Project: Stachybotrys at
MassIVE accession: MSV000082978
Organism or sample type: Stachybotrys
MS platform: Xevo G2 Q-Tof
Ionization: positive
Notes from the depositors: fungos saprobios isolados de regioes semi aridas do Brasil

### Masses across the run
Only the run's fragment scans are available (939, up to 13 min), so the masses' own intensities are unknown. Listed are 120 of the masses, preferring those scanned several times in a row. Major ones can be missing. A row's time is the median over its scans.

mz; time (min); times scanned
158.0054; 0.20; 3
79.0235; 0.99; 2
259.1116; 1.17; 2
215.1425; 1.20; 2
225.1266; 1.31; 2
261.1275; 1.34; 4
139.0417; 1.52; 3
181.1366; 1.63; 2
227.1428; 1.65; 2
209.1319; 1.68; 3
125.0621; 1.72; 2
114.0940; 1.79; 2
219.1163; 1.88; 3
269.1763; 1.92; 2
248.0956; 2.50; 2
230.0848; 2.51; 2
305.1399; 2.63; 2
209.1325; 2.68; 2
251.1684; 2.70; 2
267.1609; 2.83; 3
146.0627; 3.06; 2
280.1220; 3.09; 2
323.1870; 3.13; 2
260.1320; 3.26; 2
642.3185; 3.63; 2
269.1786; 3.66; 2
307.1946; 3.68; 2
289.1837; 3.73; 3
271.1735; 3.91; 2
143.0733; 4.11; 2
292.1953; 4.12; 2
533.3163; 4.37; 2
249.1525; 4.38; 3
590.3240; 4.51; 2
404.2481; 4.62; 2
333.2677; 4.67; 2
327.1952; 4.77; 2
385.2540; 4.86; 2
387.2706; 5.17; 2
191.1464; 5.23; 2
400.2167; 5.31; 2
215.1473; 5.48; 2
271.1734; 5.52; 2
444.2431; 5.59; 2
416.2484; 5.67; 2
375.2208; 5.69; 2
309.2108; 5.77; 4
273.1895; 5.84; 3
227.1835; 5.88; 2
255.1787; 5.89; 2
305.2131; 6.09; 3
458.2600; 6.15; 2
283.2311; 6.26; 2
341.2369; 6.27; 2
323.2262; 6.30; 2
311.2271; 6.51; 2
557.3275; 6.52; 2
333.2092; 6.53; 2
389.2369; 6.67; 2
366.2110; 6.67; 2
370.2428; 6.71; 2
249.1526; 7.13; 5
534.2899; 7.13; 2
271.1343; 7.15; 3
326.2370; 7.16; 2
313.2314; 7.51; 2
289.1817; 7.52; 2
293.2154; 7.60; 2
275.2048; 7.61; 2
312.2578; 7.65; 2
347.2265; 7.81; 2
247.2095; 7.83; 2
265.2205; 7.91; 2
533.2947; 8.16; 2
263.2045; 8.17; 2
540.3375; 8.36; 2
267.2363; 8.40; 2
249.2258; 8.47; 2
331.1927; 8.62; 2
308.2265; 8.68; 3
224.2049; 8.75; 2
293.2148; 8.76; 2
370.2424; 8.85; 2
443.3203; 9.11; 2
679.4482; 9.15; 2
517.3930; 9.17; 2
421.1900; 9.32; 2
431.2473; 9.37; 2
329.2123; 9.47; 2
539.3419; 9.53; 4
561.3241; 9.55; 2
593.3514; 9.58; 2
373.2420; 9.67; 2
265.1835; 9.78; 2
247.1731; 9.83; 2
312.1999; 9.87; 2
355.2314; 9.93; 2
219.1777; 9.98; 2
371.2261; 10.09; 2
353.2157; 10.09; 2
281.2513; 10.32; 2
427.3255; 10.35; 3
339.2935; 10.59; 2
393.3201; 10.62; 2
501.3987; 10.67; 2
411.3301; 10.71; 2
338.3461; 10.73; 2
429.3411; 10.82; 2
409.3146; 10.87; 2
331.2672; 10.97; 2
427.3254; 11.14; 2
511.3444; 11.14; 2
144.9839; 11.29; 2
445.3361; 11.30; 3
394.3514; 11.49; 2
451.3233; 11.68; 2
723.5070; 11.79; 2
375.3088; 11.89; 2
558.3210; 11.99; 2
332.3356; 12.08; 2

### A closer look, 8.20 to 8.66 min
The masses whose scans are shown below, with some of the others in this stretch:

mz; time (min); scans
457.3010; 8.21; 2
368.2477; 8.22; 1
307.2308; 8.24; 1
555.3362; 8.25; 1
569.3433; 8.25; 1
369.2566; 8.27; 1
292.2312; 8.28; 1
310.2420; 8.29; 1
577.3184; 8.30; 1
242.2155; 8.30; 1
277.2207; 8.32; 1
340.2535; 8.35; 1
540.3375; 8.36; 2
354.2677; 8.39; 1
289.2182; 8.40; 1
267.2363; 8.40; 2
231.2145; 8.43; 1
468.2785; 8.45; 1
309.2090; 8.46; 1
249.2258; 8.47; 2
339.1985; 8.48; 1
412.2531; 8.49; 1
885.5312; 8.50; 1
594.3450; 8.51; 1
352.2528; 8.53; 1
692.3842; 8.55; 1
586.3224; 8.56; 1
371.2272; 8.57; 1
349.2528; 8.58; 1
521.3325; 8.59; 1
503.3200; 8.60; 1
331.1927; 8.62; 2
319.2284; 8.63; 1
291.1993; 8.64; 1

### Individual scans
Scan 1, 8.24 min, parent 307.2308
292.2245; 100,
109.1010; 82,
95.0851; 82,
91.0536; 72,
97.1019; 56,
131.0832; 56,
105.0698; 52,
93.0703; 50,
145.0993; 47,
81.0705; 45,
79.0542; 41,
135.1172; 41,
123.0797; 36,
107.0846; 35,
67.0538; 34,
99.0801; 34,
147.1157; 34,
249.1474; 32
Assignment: Composition C19H31O3+; not identified further. (p = 1.00).
Peak formulas, by exact mass: 67.0538: C5H7+; 79.0542: C6H7+; 81.0705: C6H9+; 91.0536: C7H7+; 93.0703: C7H9+; 95.0851: C7H11+; 97.1019: C7H13+; 99.0801: C6H11O+; 105.0698: C8H9+; 107.0846: C8H11+; 109.1010: C8H13+; 123.0797: C8H11O+; 135.1172: C10H15+; 147.1157: C11H15+; 249.1474: C15H21O3+ loss of C4H10
Chance of each structure for C19H30O3 [M+H]+: Oxandrolone, CC12COC(=O)CC1CCC1C2CCC2(C)C1CCC2(C)O 46%; 5-(hydroxymethyl)-3-tetradec-13-en-5-ynyloxolan-2-one, C=CCCCCCCC#CCCCCC1CC(CO)OC1=O 5%; not listed 49%

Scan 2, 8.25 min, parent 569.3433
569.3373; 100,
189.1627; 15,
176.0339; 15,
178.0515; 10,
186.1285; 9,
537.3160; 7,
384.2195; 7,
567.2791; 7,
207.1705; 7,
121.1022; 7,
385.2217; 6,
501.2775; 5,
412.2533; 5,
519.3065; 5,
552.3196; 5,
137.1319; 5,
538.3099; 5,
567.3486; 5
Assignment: Fragments with one fitting formula: 137.1319 C10H17+. Formula: undetermined. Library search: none.

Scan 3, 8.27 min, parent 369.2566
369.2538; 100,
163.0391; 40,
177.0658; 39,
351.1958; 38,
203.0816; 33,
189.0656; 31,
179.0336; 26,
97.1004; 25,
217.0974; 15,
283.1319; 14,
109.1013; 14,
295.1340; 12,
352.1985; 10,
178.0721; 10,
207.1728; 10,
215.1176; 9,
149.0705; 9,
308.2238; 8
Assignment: Likely formula C23H32N2O2 ([M+H]+, ion C23H33N2O2+). (p = 0.88).
Peak formulas, by exact mass: 97.1004: C7H13+; 109.1013: C8H13+; 149.0705: C8H9N2O+; 177.0658: C9H9N2O2+; 189.0656: C10H9N2O2+; 203.0816: C11H11N2O2+; 207.1728: C14H23O+; 215.1176: C13H15N2O+; 217.0974: C12H13N2O2+; 308.2238: C21H28N2+•; 369.2538: precursor

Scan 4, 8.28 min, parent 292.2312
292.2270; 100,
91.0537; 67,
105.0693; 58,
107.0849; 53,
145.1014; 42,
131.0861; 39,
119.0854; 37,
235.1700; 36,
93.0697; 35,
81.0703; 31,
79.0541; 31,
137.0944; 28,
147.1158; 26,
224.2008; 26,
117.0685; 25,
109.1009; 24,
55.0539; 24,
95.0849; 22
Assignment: Best ion formula, uncertain: C18H30NO2+. Another ion of the same compound would help confirm this. (p = 0.77).
Peak formulas, by exact mass: 55.0539: C4H7+; 79.0541: C6H7+; 81.0703: C6H9+; 91.0537: C7H7+; 93.0697: C7H9+; 95.0849: C7H11+; 105.0693: C8H9+; 107.0849: C8H11+; 109.1009: C8H13+; 117.0685: C9H9+; 119.0854: C9H11+; 131.0861: C10H11+; 145.1014: C11H13+; 147.1158: C11H15+; 224.2008: C14H26NO+ loss of C4H4O; 235.1700: C15H23O2+ loss of C3H7N; 292.2270: precursor

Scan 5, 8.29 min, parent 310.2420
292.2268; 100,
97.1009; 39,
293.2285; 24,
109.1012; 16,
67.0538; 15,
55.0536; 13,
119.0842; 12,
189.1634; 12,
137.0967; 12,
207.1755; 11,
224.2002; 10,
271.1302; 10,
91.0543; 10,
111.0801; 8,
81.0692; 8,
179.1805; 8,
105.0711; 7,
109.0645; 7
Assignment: Likely formula C18H31NO3 ([M+H]+, ion C18H32NO3+). (p = 0.93).
Peak formulas, by exact mass: 55.0536: C4H7+; 67.0538: C5H7+; 81.0692: C6H9+; 91.0543: C7H7+; 97.1009: C7H13+; 109.0645: C7H9O+; 109.1012: C8H13+; 111.0801: C7H11O+; 119.0842: C9H11+; 137.0967: C9H13O+; 189.1634: C14H21+; 224.2002: C14H26NO+ loss of C4H6O2; 292.2268: C18H30NO2+ loss of H2O

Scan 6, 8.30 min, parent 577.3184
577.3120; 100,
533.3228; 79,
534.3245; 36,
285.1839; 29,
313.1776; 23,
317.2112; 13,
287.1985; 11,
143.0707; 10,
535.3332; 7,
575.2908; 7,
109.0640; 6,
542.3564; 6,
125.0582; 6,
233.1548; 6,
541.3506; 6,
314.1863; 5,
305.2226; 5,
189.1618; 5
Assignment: Best ion formula, uncertain: C33H46NaO7+. (p = 0.59).
Peak formulas, by exact mass: 109.0640: C7H9O+; 143.0707: C7H11O3+; 317.2112: C20H29O3+; 533.3228: C32H46NaO5+ loss of CO2; 577.3120: precursor

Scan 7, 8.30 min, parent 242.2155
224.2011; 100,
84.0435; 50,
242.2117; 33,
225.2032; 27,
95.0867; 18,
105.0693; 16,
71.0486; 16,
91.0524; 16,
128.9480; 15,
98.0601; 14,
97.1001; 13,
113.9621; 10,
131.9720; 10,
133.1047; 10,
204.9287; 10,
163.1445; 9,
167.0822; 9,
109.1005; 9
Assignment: Neutral losses: H2O to 224.2011. Formula: undetermined. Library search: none.

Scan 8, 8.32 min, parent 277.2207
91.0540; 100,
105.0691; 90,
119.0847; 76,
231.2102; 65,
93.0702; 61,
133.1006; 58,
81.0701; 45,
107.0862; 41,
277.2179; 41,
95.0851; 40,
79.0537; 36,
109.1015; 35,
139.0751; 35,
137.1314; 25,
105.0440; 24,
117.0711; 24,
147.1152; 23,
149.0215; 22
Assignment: Best ion formula, uncertain: C18H29O2+. A better scan would help confirm this. (p = 0.78).
Peak formulas, by exact mass: 79.0537: C6H7+; 81.0701: C6H9+; 91.0540: C7H7+; 93.0702: C7H9+; 95.0851: C7H11+; 105.0691: C8H9+; 107.0862: C8H11+; 109.1015: C8H13+; 119.0847: C9H11+; 133.1006: C10H13+; 137.1314: C10H17+; 139.0751: C8H11O2+; 231.2102: C17H27+ loss of CH2O2; 277.2179: precursor

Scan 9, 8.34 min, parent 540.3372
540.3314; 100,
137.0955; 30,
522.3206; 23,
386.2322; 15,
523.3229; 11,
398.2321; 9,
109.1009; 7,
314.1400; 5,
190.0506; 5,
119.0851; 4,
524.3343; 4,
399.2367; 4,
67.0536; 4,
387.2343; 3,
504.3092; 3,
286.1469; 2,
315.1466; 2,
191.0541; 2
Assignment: Likely formula C32H45NO6 ([M+H]+, ion C32H46NO6+). (p = 0.70). Likely class: Isoindoles and derivatives.
Peak formulas, by exact mass: 67.0536: C5H7+; 109.1009: C8H13+; 119.0851: C9H11+; 137.0955: C9H13O+; 190.0506: C10H8NO3+; 314.1400: C18H20NO4+; 386.2322: C23H32NO4+; 398.2321: C24H32NO4+; 504.3092: C32H42NO4+ loss of 2 H2O; 522.3206: C32H44NO5+ loss of H2O; 540.3314: precursor

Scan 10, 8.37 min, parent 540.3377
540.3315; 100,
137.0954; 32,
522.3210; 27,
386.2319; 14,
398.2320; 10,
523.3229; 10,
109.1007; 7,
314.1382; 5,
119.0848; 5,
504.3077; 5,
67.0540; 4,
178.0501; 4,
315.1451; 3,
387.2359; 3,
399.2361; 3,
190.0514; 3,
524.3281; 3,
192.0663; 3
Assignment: Likely formula C32H45NO6 ([M+H]+, ion C32H46NO6+). (p = 0.71). Likely class: Isoindoles and derivatives.
Peak formulas, by exact mass: 67.0540: C5H7+; 109.1007: C8H13+; 119.0848: C9H11+; 137.0954: C9H13O+; 178.0501: C9H8NO3+; 192.0663: C10H10NO3+; 314.1382: C18H20NO4+; 386.2319: C23H32NO4+; 398.2320: C24H32NO4+; 504.3077: C32H42NO4+ loss of 2 H2O; 522.3210: C32H44NO5+ loss of H2O; 540.3315: precursor

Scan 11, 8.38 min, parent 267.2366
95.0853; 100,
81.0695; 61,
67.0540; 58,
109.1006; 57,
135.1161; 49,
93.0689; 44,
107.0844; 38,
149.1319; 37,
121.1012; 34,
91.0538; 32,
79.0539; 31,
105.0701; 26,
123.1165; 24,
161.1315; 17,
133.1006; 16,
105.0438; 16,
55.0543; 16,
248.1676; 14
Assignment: Composition C17H31O2+; not identified further. (p = 1.00).
Peak formulas, by exact mass: 55.0543: C4H7+; 67.0540: C5H7+; 79.0539: C6H7+; 81.0695: C6H9+; 91.0538: C7H7+; 93.0689: C7H9+; 95.0853: C7H11+; 105.0701: C8H9+; 107.0844: C8H11+; 109.1006: C8H13+; 121.1012: C9H13+; 123.1165: C9H15+; 133.1006: C10H13+; 135.1161: C10H15+; 149.1319: C11H17+

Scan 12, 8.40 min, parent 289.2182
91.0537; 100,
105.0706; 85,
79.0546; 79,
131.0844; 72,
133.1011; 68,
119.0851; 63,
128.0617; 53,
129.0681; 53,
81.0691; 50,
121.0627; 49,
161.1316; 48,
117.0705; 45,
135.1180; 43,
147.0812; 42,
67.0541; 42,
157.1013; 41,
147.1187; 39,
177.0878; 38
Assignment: Formula candidates: C19H29O2+ 0.75. Under C19H29O2+: assigned product ions: 161.1316 C12H17+, 157.1013 C12H13+, 147.0812 C10H11O+, 133.1011 C10H13+, 131.0844 C10H11+, 119.0851 C9H11+, 117.0705 C9H9+, 105.0706 C8H9+, 91.0537 C7H7+, 81.0691 C6H9+, 79.0546 C6H7+, 67.0541 C5H7+. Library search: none.

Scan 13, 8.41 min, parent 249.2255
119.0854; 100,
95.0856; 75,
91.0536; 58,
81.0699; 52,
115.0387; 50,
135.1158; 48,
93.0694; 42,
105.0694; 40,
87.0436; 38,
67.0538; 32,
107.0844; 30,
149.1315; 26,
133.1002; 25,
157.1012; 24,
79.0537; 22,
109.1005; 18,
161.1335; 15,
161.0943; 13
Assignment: Best ion formula, uncertain: C17H29O+. Another ion of the same compound would help confirm this. (p = 0.54).
Peak formulas, by exact mass: 67.0538: C5H7+; 79.0537: C6H7+; 81.0699: C6H9+; 91.0536: C7H7+; 93.0694: C7H9+; 95.0856: C7H11+; 105.0694: C8H9+; 107.0844: C8H11+; 109.1005: C8H13+; 119.0854: C9H11+; 133.1002: C10H13+; 135.1158: C10H15+; 149.1315: C11H17+

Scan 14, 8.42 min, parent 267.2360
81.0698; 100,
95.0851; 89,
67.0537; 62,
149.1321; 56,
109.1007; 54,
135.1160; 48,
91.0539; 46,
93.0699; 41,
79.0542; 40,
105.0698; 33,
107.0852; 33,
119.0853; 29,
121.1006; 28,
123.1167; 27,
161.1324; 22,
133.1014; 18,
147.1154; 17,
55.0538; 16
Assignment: Composition C17H31O2+; not identified further. (p = 0.99).
Peak formulas, by exact mass: 55.0538: C4H7+; 67.0537: C5H7+; 79.0542: C6H7+; 81.0698: C6H9+; 91.0539: C7H7+; 93.0699: C7H9+; 95.0851: C7H11+; 105.0698: C8H9+; 107.0852: C8H11+; 109.1007: C8H13+; 119.0853: C9H11+; 121.1006: C9H13+; 123.1167: C9H15+; 133.1014: C10H13+; 135.1160: C10H15+; 149.1321: C11H17+

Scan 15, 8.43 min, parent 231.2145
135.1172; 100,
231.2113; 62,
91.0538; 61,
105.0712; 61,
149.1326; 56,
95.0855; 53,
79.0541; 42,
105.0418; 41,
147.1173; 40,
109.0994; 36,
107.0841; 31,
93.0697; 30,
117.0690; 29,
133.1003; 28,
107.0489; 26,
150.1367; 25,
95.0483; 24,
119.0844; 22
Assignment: Best ion formula, uncertain: C17H27+. A better scan would help confirm this. (p = 0.67).
Peak formulas, by exact mass: 79.0541: C6H7+; 91.0538: C7H7+; 93.0697: C7H9+; 95.0855: C7H11+; 117.0690: C9H9+; 119.0844: C9H11+; 133.1003: C10H13+ loss of C7H14; 135.1172: C10H15+ loss of C7H12; 147.1173: C11H15+ loss of C6H12; 149.1326: C11H17+ loss of C6H10; 231.2113: precursor

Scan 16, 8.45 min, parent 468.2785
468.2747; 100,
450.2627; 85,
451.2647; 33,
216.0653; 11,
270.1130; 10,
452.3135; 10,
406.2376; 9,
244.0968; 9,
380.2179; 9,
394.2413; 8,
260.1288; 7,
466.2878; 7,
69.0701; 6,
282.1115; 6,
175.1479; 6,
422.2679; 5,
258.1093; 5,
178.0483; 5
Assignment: Best ion formula, uncertain: C28H38NO5+. (p = 0.82).
Peak formulas, by exact mass: 69.0701: C5H9+; 175.1479: C13H19+; 178.0483: C9H8NO3+; 216.0653: C12H10NO3+; 244.0968: C14H14NO3+; 260.1288: C15H18NO3+; 270.1130: C16H16NO3+; 282.1115: C17H16NO3+; 406.2376: C26H32NO3+ loss of C2H6O2; 422.2679: C27H36NO3+ loss of CH2O2; 450.2627: C28H36NO4+ loss of H2O; 468.2747: precursor

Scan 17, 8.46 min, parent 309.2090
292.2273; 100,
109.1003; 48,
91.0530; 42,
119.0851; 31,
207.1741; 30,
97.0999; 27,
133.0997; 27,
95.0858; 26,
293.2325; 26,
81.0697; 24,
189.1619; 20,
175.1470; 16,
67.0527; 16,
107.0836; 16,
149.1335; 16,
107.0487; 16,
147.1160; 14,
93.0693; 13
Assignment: Likely formula C18H28O4 ([M+H]+, ion C18H29O4+). (p = 0.84).
Peak formulas, by exact mass: 81.0697: C6H9+; 91.0530: C7H7+; 93.0693: C7H9+; 95.0858: C7H11+; 97.0999: C7H13+; 107.0487: C7H7O+; 109.1003: C8H13+; 119.0851: C9H11+; 147.1160: C11H15+; 175.1470: C13H19+; 207.1741: C14H23O+

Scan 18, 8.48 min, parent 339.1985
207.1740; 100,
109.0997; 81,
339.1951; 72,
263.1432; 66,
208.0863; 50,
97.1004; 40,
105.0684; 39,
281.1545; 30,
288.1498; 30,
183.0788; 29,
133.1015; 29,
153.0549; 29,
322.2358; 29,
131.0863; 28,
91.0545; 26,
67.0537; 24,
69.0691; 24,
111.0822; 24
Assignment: Composition C22H27O3+; not identified further.

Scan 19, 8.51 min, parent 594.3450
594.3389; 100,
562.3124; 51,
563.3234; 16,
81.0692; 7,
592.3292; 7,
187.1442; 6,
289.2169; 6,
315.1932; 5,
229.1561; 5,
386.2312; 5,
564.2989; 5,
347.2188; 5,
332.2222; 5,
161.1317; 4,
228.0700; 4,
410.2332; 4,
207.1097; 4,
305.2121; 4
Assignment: Neutral losses: CH4O to 562.3124. Fragments with one fitting formula: 161.1317 C12H17+, 81.0692 C6H9+. Formula: undetermined. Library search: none.

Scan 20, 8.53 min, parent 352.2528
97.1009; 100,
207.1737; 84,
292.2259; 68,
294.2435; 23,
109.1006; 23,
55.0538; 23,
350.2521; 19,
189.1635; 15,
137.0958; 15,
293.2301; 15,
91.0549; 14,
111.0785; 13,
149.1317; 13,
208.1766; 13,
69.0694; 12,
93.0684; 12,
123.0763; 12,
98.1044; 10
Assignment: Composition C20H34NO4+; not identified further. (p = 1.00).
Peak formulas, by exact mass: 55.0538: C4H7+; 69.0694: C5H9+; 91.0549: C7H7+; 97.1009: C7H13+; 109.1006: C8H13+; 137.0958: C9H13O+; 149.1317: C11H17+; 189.1635: C14H21+; 207.1737: C14H23O+; 292.2259: C18H30NO2+ loss of C2H4O2; 294.2435: C18H32NO2+ loss of C2H2O2

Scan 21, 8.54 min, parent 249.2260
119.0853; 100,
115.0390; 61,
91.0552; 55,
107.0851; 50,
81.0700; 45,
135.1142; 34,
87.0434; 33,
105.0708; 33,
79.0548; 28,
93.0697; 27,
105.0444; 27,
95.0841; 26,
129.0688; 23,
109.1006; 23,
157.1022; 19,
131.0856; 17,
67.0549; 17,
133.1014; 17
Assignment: Formula: undetermined. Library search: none.

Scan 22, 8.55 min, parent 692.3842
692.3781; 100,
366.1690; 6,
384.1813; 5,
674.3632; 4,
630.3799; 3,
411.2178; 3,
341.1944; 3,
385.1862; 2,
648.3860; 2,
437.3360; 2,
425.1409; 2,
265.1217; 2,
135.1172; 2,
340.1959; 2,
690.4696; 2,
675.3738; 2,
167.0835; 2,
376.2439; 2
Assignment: Neutral losses: H2O to 674.3632, CO2 to 648.3860. Fragments with one fitting formula: 135.1172 C10H15+. Formula: undetermined. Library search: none.

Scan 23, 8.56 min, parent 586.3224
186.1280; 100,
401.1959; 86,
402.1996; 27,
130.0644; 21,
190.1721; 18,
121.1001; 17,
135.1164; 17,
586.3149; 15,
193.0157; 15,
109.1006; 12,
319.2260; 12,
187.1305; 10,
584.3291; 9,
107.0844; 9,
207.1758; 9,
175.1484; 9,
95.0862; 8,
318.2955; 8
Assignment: Fragments with one fitting formula: 135.1164 C10H15+, 130.0644 C9H8N+, 109.1006 C8H13+, 95.0862 C7H11+. Formula: undetermined. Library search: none.

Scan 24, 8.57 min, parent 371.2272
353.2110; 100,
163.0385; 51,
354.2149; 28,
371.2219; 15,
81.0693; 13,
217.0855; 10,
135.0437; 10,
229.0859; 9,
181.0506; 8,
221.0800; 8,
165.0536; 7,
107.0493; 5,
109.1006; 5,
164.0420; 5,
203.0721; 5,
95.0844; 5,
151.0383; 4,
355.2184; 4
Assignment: Composition C23H31O4+; not identified further. (p = 1.00).
Peak formulas, by exact mass: 81.0693: C6H9+; 95.0844: C7H11+; 107.0493: C7H7O+; 109.1006: C8H13+; 135.0437: C8H7O2+; 151.0383: C8H7O3+; 163.0385: C9H7O3+; 165.0536: C9H9O3+; 217.0855: C13H13O3+; 221.0800: C12H13O4+; 229.0859: C14H13O3+; 353.2110: C23H29O3+ loss of H2O; 371.2219: precursor

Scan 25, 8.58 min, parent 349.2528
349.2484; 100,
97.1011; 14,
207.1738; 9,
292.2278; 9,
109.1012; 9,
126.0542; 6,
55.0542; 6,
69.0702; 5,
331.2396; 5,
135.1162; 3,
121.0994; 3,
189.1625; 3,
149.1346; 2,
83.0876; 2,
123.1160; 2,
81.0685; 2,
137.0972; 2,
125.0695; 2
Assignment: Likely formula C20H32N2O3 ([M+H]+, ion C20H33N2O3+). (p = 0.76).
Peak formulas, by exact mass: 55.0542: C4H7+; 69.0702: C5H9+; 97.1011: C7H13+; 109.1012: C8H13+; 123.1160: C9H15+; 126.0542: C6H8NO2+; 135.1162: C10H15+; 189.1625: C14H21+; 207.1738: C14H23O+; 292.2278: C18H30NO2+ loss of C2H3NO; 331.2396: C20H31N2O2+ loss of H2O; 349.2484: precursor

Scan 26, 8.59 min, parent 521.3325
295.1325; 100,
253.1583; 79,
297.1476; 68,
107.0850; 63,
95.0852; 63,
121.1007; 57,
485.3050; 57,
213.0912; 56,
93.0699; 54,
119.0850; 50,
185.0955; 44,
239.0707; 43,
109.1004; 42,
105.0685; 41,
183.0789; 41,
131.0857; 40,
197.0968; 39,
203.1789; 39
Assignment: Neutral losses: 2 H2O to 485.3050. Fragments with one fitting formula: 131.0857 C10H11+, 121.1007 C9H13+, 119.0850 C9H11+, 109.1004 C8H13+, 107.0850 C8H11+, 95.0852 C7H11+, 93.0699 C7H9+. Formula candidates: C33H45O5+ 0.37. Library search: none. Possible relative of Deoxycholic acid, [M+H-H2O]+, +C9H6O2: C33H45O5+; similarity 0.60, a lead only.

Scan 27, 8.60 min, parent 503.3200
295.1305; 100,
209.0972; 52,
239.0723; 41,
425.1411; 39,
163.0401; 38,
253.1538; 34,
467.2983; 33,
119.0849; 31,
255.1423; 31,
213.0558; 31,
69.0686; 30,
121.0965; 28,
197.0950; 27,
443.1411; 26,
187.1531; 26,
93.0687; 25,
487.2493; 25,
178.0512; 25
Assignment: Fragments with one fitting formula: 121.0965 C4H13N2O2+, 119.0849 C9H11+. Formula: undetermined. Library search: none.

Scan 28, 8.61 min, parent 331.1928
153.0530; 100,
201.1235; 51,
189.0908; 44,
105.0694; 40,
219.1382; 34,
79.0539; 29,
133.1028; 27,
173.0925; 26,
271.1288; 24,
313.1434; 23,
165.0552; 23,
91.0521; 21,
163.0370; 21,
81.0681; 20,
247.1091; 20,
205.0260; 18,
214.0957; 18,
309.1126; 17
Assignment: Fragments with one fitting formula: 105.0694 C8H9+, 79.0539 C6H7+. Formula: undetermined. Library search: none.

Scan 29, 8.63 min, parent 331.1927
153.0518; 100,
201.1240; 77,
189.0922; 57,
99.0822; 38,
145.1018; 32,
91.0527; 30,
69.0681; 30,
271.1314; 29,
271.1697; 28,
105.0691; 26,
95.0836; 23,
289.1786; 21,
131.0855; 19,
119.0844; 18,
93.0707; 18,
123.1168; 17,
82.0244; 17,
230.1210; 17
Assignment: Neutral losses: C2H2O to 289.1786. Fragments with one fitting formula: 145.1018 C11H13+, 131.0855 C10H11+, 123.1168 C9H15+, 105.0691 C8H9+, 93.0707 C7H9+. Formula: undetermined. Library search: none.

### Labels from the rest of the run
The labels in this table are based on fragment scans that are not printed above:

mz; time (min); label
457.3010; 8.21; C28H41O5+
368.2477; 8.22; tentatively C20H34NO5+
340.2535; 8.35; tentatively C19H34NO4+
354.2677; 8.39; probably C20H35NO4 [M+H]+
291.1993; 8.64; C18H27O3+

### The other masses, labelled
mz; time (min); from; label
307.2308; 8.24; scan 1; C19H31O3+
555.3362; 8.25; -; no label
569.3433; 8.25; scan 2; no label
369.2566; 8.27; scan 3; probably C23H32N2O2 [M+H]+
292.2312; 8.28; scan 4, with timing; probably [M+H-H2O]+ of the molecule that gives 310.2420 (C18H31NO3)
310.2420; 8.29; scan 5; probably C18H31NO3 [M+H]+
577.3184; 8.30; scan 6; tentatively C33H46NaO7+
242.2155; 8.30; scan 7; no label
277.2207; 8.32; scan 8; tentatively C18H29O2+
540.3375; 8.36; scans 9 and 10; probably C32H45NO6 [M+H]+
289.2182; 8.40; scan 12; no label
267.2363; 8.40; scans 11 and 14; C17H31O2+
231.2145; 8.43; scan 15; tentatively C17H27+
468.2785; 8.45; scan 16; tentatively C28H38NO5+
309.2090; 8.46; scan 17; probably C18H28O4 [M+H]+
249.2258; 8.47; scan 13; tentatively C17H29O+
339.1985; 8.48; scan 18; probably C22H27O3+
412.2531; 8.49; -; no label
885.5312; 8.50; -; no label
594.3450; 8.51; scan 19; no label
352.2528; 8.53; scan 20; C20H34NO4+
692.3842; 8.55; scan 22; no label
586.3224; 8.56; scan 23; no label
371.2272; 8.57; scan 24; C23H31O4+
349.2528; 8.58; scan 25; probably C20H32N2O3 [M+H]+
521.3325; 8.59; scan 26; no label
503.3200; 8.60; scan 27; no label
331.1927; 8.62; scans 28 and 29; no label
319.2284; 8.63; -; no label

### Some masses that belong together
- At 8.29 min, 2 masses probably come from one molecule, C18H31NO3: 310.2420 [M+H]+ and 292.2312 [M+H-H2O]+.